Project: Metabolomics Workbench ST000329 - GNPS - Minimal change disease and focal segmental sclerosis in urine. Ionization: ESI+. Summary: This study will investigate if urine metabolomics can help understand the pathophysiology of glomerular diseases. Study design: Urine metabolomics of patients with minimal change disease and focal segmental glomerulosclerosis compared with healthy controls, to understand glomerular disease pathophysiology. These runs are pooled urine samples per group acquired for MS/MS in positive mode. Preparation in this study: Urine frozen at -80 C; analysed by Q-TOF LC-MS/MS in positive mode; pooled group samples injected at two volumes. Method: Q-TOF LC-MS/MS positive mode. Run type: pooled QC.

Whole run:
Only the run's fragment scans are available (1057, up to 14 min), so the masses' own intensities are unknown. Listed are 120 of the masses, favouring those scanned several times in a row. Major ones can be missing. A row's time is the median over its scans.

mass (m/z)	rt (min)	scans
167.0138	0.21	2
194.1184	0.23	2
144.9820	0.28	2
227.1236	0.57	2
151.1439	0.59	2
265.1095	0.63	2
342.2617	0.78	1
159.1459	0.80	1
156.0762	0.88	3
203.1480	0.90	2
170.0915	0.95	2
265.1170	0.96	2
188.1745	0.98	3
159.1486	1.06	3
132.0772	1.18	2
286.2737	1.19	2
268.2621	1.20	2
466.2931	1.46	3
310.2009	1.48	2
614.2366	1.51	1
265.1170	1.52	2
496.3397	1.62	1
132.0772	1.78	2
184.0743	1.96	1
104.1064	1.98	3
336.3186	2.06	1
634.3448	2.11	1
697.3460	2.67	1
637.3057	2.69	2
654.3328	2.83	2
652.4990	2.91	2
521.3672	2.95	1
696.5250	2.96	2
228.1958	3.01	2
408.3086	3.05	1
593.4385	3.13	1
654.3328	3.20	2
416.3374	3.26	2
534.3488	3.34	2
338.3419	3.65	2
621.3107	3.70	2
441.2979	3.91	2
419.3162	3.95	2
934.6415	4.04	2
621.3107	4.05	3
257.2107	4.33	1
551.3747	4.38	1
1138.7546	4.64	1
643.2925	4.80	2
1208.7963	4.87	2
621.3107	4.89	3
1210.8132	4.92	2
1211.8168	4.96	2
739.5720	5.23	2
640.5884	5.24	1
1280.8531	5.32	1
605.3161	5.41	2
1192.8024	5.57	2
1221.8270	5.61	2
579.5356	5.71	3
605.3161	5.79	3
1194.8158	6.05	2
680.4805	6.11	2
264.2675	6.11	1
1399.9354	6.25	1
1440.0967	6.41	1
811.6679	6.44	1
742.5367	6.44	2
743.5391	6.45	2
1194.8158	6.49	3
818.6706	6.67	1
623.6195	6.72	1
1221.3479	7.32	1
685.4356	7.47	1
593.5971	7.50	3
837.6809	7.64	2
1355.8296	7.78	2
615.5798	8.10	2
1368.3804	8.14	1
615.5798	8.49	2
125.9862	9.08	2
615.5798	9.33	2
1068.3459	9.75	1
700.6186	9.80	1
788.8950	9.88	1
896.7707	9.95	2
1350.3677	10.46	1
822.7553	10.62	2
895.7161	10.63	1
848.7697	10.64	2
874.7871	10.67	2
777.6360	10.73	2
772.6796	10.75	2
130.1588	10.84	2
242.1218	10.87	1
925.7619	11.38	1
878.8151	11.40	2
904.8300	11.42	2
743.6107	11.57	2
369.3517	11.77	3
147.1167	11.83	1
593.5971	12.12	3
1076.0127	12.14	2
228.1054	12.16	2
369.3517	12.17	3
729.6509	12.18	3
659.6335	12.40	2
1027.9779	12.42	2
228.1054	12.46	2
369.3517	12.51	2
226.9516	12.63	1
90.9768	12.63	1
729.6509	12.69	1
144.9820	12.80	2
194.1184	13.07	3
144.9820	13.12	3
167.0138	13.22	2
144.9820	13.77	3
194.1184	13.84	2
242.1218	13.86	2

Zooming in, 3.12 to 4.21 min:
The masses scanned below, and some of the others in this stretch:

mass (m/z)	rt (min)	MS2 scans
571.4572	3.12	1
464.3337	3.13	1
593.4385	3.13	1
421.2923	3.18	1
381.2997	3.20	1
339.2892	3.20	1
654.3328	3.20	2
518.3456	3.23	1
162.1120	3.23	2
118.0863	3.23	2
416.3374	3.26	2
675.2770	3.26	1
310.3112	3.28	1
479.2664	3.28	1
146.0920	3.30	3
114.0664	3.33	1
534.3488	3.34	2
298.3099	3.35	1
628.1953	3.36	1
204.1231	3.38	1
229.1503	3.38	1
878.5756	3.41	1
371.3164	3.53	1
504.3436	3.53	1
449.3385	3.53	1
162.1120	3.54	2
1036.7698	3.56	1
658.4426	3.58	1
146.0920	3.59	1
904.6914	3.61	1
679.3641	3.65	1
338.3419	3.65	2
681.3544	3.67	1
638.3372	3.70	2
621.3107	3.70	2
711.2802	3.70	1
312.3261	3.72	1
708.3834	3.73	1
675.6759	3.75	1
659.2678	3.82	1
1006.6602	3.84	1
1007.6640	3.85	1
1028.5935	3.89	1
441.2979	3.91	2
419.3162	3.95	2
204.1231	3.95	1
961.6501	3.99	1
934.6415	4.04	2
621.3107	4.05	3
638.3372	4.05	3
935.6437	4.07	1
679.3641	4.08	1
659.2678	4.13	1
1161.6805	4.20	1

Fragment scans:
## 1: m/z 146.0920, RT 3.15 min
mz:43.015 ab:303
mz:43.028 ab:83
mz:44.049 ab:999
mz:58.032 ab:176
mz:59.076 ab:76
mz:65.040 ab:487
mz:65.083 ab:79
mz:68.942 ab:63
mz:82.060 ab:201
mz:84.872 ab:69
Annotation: Tentative composition C5H12N3O2+.

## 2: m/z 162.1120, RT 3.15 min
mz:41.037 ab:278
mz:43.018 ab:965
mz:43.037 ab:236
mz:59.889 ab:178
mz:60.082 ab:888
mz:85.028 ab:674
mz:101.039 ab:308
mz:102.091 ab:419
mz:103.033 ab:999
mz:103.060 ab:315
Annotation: Composition C7H16NO3+; not identified further.

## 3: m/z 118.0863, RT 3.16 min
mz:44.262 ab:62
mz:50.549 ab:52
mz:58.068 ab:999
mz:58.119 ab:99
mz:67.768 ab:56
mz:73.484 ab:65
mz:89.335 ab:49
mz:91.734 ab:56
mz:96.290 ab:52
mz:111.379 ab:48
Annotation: Tentative composition C5H12NO2+. This scan alone may not settle the call. Much of the strong signal is not assigned to this ion.

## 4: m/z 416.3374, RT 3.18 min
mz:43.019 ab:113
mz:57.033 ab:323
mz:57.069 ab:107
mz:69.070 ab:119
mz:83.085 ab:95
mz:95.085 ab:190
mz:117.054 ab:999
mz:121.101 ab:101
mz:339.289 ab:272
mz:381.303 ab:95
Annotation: Tentative composition C23H46NO5+.
Annotated peaks: 43.019 = C2H3O+ | 57.033 = C3H5O+ | 57.069 = C4H9+ | 69.070 = C5H9+ | 83.085 = C6H11+ | 95.085 = C7H11+ | 117.054 = C5H9O3+ | 121.101 = C9H13+ | 339.289 = C21H39O3+

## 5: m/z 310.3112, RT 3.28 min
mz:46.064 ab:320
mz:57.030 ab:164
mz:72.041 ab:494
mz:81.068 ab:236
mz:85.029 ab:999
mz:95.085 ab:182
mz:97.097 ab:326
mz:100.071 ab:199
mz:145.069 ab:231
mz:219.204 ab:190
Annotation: Tentative composition C20H40NO+. This scan alone may not settle the call. Much of the strong signal is not assigned to this ion.

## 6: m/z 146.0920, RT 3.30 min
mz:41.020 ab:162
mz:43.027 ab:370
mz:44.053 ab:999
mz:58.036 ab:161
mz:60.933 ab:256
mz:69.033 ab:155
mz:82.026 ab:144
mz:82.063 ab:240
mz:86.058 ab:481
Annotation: Likely formula C5H11N3O2 ([M+H]+, ion C5H12N3O2+). Much of the strong signal is not assigned to this ion.

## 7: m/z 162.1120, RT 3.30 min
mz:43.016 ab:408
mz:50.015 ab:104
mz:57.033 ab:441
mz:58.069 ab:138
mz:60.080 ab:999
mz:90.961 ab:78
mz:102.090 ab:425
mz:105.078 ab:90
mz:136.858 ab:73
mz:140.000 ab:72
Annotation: Composition C7H16NO3+; not identified further.
Annotated peaks: 57.033 = C3H5O+ | 60.080 = C3H10N+ | 102.090 = C5H12NO+

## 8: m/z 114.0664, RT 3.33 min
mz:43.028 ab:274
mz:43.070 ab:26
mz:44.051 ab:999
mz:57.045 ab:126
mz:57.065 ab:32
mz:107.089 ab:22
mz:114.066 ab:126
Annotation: Composition C4H8N3O+; not identified further. Much of the strong signal is not assigned to this ion.

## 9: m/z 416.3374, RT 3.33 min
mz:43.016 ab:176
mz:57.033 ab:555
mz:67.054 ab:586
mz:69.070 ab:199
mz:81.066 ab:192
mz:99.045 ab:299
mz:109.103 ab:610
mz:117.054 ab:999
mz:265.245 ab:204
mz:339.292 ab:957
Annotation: Tentative composition C23H46NO5+.

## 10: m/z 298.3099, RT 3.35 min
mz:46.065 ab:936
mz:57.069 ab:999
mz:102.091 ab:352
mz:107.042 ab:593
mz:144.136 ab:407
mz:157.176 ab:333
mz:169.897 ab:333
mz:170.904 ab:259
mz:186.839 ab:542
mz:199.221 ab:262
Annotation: Fragments with one fitting formula: 57.069 C4H9+, 46.065 C2H8N+. No confident formula. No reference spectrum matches.

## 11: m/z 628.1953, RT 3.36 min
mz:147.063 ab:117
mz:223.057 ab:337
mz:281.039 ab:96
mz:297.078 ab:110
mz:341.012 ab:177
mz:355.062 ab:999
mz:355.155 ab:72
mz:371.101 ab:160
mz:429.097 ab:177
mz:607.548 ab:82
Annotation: Likely siloxane background ion. This scan alone may not settle the call.

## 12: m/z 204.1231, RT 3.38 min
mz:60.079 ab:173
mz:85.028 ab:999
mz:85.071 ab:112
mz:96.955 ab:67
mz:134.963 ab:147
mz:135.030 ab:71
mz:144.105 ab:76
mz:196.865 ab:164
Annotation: Tentative composition C9H18NO4+. The call may need more than this one scan.
Annotated peaks: 60.079 = C3H10N+ | 85.028 = C4H5O2+

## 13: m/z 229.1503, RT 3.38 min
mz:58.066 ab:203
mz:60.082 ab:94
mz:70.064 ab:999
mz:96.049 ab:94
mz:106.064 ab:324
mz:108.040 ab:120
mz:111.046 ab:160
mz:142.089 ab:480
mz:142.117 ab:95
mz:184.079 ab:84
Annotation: Fragments with one fitting formula: 60.082 C3H10N+, 58.066 C3H8N+. No confident formula. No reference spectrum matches.

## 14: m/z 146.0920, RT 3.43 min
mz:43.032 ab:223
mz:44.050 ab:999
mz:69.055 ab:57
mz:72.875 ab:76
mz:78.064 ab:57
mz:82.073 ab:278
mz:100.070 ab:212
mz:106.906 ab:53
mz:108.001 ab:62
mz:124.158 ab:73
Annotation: Tentative composition C5H12N3O2+. This scan alone may not settle the call.
Annotated peaks: 44.050 = C2H6N+

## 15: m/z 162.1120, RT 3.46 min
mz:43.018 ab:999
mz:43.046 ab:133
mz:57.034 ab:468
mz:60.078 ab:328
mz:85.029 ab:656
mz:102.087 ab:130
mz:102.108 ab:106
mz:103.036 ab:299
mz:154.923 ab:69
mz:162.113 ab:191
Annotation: Composition C7H16NO3+; not identified further. This scan alone may not settle the call.
Annotated peaks: 43.018 = C2H3O+ | 57.034 = C3H5O+ | 85.029 = C4H5O2+ | 162.113 = C7H16NO3+ precursor

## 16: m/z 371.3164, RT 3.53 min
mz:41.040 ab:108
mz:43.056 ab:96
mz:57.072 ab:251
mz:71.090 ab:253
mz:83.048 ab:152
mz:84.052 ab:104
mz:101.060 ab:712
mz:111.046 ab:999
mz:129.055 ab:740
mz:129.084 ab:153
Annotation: Composition C22H43O4+; not identified further. This scan alone may not settle the call.

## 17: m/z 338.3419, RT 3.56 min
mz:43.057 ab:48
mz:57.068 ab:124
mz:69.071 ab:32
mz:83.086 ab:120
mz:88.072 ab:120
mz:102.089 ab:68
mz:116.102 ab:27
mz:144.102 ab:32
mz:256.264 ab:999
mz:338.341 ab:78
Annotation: Composition C22H44NO+; not identified further. This scan alone may not settle the call.
Annotated peaks: 83.086 = C6H11+ | 256.264 = C16H34NO+ | 338.341 = C22H44NO+ precursor

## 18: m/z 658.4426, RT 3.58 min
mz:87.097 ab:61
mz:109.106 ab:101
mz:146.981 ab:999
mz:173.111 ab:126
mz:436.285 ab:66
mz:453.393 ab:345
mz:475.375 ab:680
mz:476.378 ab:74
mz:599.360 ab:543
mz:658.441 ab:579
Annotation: Likely formula C33H66NO8P ([M+Na]+, ion C33H66NNaO8P+). Class: Glycerophospholipids.
Annotated peaks: 146.981 = C2H5NaO4P+ | 658.441 = C33H66NNaO8P+ precursor

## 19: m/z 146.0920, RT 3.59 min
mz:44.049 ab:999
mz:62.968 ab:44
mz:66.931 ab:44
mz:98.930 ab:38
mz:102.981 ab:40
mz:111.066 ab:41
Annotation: Composition C5H12N3O2+; not identified further.
Annotated peaks: 44.049 = C2H6N+

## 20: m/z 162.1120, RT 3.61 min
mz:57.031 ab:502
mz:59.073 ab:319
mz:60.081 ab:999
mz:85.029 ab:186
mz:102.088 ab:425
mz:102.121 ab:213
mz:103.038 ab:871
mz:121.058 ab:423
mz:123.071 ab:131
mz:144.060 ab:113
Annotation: Composition C7H16NO3+; not identified further.
Annotated peaks: 60.081 = C3H10N+ | 85.029 = C4H5O2+ | 103.038 = C4H7O3+

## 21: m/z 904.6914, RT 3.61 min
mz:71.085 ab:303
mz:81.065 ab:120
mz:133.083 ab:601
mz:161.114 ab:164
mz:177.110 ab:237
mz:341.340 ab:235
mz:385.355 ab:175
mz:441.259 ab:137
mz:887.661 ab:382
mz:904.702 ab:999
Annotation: Precursor loses NH3 to 887.661. Fragments with one fitting formula: 71.085 C5H11+. No confident formula. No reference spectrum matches.

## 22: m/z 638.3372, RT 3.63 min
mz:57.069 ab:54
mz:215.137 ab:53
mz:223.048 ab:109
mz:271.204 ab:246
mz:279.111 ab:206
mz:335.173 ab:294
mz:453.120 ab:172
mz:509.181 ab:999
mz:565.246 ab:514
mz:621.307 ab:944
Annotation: Tentative composition C33H54NO7P2+.
Structure candidates for C33H50O7P2 [M+NH4]+, most likely first: CC(C)(C)c1ccc(OP2OCC3(CO2)COP(=O)(Oc2ccc(C(C)(C)C)cc2C(C)(C)C)OC3)c(C(C)(C)C)c1: 0.39 | something else: 0.61
Annotated peaks: 57.069 = C4H9+ | 223.048 = C4H17O6P2+ | 271.204 = C19H27O+ | 279.111 = C8H25O6P2+ | 453.120 = C21H27O7P2+ | 509.181 = C25H35O7P2+ | 565.246 = C29H43O7P2+ | 621.307 = C33H51O7P2+

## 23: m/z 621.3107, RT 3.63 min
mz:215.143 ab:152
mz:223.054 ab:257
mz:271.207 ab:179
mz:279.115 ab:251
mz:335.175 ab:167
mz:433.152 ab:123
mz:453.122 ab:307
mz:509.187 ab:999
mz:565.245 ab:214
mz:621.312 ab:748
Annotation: Likely formula C33H50O7P2 ([M+H]+, ion C33H51O7P2+). Class: Benzene and substituted derivatives.
Annotated peaks: 215.143 = C15H19O+ | 433.152 = C19H31O7P2+ | 453.122 = C21H27O7P2+ | 509.187 = C25H35O7P2+ | 565.245 = C29H43O7P2+ | 621.312 = C33H51O7P2+ precursor

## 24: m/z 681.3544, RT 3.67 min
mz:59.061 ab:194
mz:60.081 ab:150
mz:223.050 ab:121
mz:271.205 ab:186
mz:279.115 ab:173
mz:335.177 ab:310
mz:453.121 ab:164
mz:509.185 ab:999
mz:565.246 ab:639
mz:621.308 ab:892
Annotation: Fragments with one fitting formula: 60.081 C3H10N+, 59.061 C2H7N2+. No confident formula. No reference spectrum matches.

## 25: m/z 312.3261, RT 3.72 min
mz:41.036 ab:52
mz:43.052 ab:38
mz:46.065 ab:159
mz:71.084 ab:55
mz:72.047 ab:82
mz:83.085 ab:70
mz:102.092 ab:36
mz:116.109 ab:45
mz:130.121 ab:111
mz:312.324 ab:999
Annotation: Likely formula C20H41NO ([M+H]+, ion C20H42NO+).

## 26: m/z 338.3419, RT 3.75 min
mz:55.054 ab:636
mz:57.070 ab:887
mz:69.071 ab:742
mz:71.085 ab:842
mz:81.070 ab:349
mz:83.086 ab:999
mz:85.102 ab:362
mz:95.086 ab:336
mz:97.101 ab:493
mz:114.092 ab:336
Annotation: Likely the lipid FA 22:1 amide (C22H43NO, [M+H]+).
Annotated peaks: 55.054 = C4H7+ | 57.070 = C4H9+ | 69.071 = C5H9+ | 71.085 = C5H11+ | 81.070 = C6H9+ | 83.086 = C6H11+ | 95.086 = C7H11+ | 97.101 = C7H13+ | 114.092 = C6H12NO+

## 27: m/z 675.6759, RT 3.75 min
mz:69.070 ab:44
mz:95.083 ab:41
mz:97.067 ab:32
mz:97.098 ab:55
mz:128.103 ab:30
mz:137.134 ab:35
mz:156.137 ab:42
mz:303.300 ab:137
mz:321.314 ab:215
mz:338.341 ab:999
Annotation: Composition C44H87N2O2+; not identified further.
Annotated peaks: 69.070 = C5H9+ | 156.137 = C9H18NO+ | 303.300 = C17H39N2O2+ | 321.314 = C22H41O+ | 338.341 = C22H44NO+

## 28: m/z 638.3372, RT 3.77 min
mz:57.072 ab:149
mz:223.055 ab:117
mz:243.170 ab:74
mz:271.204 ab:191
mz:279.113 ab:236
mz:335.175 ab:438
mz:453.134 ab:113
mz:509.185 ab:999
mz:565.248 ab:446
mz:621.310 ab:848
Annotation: Tentative composition C33H54NO7P2+.
Structure candidates for C33H50O7P2 [M+NH4]+, most likely first: CC(C)(C)c1ccc(OP2OCC3(CO2)COP(=O)(Oc2ccc(C(C)(C)C)cc2C(C)(C)C)OC3)c(C(C)(C)C)c1: 0.39 | something else: 0.61
Annotated peaks: 271.204 = C19H27O+ | 509.185 = C25H35O7P2+ | 565.248 = C29H43O7P2+ | 621.310 = C33H51O7P2+

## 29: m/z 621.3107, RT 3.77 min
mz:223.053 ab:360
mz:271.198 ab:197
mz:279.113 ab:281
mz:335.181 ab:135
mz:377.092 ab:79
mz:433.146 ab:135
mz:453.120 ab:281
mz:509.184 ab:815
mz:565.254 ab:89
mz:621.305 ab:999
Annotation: Likely formula C33H50O7P2 ([M+H]+, ion C33H51O7P2+). Class: Benzene and substituted derivatives.
Annotated peaks: 377.092 = C15H23O7P2+ | 453.120 = C21H27O7P2+ | 509.184 = C25H35O7P2+ | 621.305 = C33H51O7P2+ precursor

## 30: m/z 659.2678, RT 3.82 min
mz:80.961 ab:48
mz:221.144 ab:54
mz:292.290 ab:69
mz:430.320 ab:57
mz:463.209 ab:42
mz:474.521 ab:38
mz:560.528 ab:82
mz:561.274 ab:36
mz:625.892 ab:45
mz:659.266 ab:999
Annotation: Tentative composition C33H50KO7P2+. This ion alone may not settle the call.

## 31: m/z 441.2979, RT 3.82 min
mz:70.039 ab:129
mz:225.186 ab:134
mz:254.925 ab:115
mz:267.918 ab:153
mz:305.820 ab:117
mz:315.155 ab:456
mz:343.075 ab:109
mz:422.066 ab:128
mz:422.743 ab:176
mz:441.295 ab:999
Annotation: Composition C26H42NaO4+; not identified further. This ion alone may not settle the call.

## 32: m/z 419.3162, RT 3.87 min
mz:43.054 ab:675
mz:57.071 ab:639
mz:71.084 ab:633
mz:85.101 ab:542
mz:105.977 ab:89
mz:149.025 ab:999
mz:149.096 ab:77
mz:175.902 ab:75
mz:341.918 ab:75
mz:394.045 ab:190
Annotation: Likely formula C26H42O4 ([M+H]+, ion C26H43O4+). Class: Benzene and substituted derivatives. This scan alone may not settle the call.
Structure candidates for C26H42O4 [M+H]+, most likely first: Bis(3,5,5-trimethylhexyl) phthalate, CC(CCOC(=O)c1ccccc1C(=O)OCCC(C)CC(C)(C)C)CC(C)(C)C: 0.14 | Diisononyl phthalate, CC(C)CCCCCCOC(=O)c1ccccc1C(=O)OCCCCCCC(C)C: 0.04 | something else: 0.82
Annotated peaks: 43.054 = C3H7+ | 57.071 = C4H9+ | 71.084 = C5H11+ | 85.101 = C6H13+ | 149.096 = C10H13O+

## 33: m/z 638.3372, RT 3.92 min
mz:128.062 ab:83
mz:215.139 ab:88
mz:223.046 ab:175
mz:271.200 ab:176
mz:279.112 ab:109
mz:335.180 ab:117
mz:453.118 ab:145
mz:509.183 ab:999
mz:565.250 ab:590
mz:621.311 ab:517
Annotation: Tentative composition C33H54NO7P2+.
Structure candidates for C33H50O7P2 [M+NH4]+, most likely first: CC(C)(C)c1ccc(OP2OCC3(CO2)COP(=O)(Oc2ccc(C(C)(C)C)cc2C(C)(C)C)OC3)c(C(C)(C)C)c1: 0.39 | something else: 0.61
Annotated peaks: 335.180 = C26H23+ | 453.118 = C21H27O7P2+ | 509.183 = C25H35O7P2+ | 565.250 = C29H43O7P2+ | 621.311 = C33H51O7P2+

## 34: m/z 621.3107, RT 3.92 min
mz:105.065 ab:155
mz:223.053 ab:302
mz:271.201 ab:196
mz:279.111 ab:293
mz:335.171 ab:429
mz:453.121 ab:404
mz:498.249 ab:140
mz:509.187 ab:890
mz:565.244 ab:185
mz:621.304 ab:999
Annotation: Likely formula C33H50O7P2 ([M+H]+, ion C33H51O7P2+). Class: Benzene and substituted derivatives.
Annotated peaks: 335.171 = C12H33O6P2+ | 453.121 = C21H27O7P2+ | 509.187 = C25H35O7P2+ | 565.244 = C29H43O7P2+ | 621.304 = C33H51O7P2+ precursor

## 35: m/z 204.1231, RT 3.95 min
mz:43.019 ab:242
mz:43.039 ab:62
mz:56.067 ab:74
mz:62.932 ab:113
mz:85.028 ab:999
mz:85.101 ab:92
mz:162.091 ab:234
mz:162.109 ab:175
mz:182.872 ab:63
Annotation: Composition C9H18NO4+; not identified further.
Annotated peaks: 85.028 = C4H5O2+ | 85.101 = C6H13+

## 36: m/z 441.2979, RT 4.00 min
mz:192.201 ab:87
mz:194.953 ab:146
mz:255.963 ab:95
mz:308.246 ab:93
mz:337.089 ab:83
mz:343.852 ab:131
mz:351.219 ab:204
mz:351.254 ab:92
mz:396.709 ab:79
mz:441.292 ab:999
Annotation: Appears at about the same time as scan 32, and the two masses fit one molecule, C26H42O4, as [M+H]+ there and [M+Na]+ here. So this ion is probably C26H42NaO4+.

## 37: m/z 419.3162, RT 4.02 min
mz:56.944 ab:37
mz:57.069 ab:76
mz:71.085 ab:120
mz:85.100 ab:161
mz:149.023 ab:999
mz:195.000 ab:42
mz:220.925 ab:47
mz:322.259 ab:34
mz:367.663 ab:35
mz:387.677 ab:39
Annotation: Likely formula C26H42O4 ([M+H]+, ion C26H43O4+). Class: Benzene and substituted derivatives. This scan alone may not settle the call.
Structure candidates for C26H42O4 [M+H]+, most likely first: Bis(3,5,5-trimethylhexyl) phthalate, CC(CCOC(=O)c1ccccc1C(=O)OCCC(C)CC(C)(C)C)CC(C)(C)C: 0.14 | Diisononyl phthalate, CC(C)CCCCCCOC(=O)c1ccccc1C(=O)OCCCCCCC(C)C: 0.04 | something else: 0.82
Annotated peaks: 57.069 = C4H9+ | 71.085 = C5H11+ | 85.100 = C6H13+ | 149.023 = C8H5O3+

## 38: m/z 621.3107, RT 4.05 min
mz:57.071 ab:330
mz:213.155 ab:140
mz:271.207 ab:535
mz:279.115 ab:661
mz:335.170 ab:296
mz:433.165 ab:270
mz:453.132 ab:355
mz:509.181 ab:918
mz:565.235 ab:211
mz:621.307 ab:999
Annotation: Likely formula C33H50O7P2 ([M+H]+, ion C33H51O7P2+). This scan alone may not settle the call.
Structure candidates for C33H50O7P2 [M+H]+, most likely first: CC(C)(C)c1ccc(OP2OCC3(CO2)COP(=O)(Oc2ccc(C(C)(C)C)cc2C(C)(C)C)OC3)c(C(C)(C)C)c1: 0.29 | CC(C)(C)c1ccc(OP2(=O)OCC3(CO2)COP(=O)(c2ccc(C(C)(C)C)cc2C(C)(C)C)OC3)c(C(C)(C)C)c1 (in silico): 0.03 | something else: 0.68
Annotated peaks: 57.071 = C4H9+ | 433.165 = C23H31O4P2+ | 509.181 = C25H35O7P2+ | 621.307 = C33H51O7P2+ precursor

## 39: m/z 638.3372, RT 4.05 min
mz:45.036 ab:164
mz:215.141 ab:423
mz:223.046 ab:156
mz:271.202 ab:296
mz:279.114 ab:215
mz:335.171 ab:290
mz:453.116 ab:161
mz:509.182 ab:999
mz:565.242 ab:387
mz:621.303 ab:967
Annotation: Tentative composition C33H54NO7P2+.
Structure candidates for C33H50O7P2 [M+NH4]+, most likely first: CC(C)(C)c1ccc(OP2OCC3(CO2)COP(=O)(Oc2ccc(C(C)(C)C)cc2C(C)(C)C)OC3)c(C(C)(C)C)c1: 0.39 | something else: 0.61
Annotated peaks: 215.141 = C15H19O+ | 271.202 = C19H27O+ | 509.182 = C25H35O7P2+ | 565.242 = C29H43O7P2+ | 621.303 = C33H51O7P2+

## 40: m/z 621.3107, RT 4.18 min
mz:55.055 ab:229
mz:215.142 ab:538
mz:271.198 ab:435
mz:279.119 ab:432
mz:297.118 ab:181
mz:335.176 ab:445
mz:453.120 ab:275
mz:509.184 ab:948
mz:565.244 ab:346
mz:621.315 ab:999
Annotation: Precursor loses C4H8 to 565.244. Fragments with one fitting formula: 55.055 C4H7+. No confident formula. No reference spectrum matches.

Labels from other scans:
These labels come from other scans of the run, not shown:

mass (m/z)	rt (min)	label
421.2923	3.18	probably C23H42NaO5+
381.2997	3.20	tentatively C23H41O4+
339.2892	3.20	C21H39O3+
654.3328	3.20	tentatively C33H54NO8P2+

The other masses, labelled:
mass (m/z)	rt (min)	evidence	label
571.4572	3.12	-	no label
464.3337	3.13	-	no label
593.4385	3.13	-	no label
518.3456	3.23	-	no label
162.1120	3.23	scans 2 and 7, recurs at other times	probably C7H16NO3+ (perhaps background, or a peak's tail)
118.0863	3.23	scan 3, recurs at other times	tentatively C5H12NO2+ (the spectrum may be mixed) (perhaps background, or a peak's tail)
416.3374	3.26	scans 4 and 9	tentatively C23H46NO5+
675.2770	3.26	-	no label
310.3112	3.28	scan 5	tentatively C20H40NO+ (the spectrum may be mixed)
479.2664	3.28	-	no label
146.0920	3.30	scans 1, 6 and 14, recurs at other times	probably C5H11N3O2 [M+H]+ (the spectrum may be mixed) (perhaps background, or a peak's tail)
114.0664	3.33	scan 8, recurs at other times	probably C4H8N3O+ (the spectrum may be mixed) (perhaps background, or a peak's tail)
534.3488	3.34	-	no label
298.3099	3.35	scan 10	no label
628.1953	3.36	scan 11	probably a siloxane background ion
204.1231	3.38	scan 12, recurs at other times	tentatively C9H18NO4+ (perhaps background, or a peak's tail)
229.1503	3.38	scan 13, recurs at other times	no label (perhaps background, or a peak's tail)
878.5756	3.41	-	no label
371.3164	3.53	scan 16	probably C22H43O4+
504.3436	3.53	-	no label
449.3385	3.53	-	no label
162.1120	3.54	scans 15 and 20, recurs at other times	probably C7H16NO3+ (perhaps background, or a peak's tail)
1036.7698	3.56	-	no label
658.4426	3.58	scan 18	probably C33H66NO8P [M+Na]+
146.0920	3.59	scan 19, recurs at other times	C5H12N3O2+ (perhaps background, or a peak's tail)
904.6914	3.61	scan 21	no label
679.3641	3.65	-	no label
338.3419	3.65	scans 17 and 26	likely FA 22:1 amide, C22H43NO [M+H]+, usually a lab contaminant
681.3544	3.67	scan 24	no label
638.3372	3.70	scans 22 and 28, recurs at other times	tentatively C33H54NO7P2+ (perhaps background, or a peak's tail)
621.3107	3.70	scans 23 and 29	probably C33H50O7P2 [M+H]+
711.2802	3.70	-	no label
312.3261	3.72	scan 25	probably C20H41NO [M+H]+
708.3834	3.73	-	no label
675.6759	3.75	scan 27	C44H87N2O2+
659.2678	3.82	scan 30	tentatively C33H50KO7P2+
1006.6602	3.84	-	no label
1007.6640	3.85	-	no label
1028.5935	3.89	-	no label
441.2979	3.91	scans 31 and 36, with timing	probably [M+Na]+ of the molecule that gives 419.3162 (C26H42O4)
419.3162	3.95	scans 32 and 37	probably C26H42O4 [M+H]+
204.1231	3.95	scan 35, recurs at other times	C9H18NO4+ (perhaps background, or a peak's tail)
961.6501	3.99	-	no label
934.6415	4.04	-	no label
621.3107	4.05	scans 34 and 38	probably C33H50O7P2 [M+H]+
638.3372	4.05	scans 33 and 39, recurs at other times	tentatively C33H54NO7P2+ (perhaps background, or a peak's tail)
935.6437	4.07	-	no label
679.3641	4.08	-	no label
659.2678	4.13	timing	probably [M+K]+ of the molecule that gives 621.3107 (C33H50O7P2)
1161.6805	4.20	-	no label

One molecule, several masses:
- At 3.95 min, 2 masses probably come from one molecule, C26H42O4: 419.3162 [M+H]+ and 441.2979 [M+Na]+.
- At 4.05 min, 2 masses probably come from one molecule, C33H50O7P2: 621.3107 [M+H]+ and 659.2678 [M+K]+.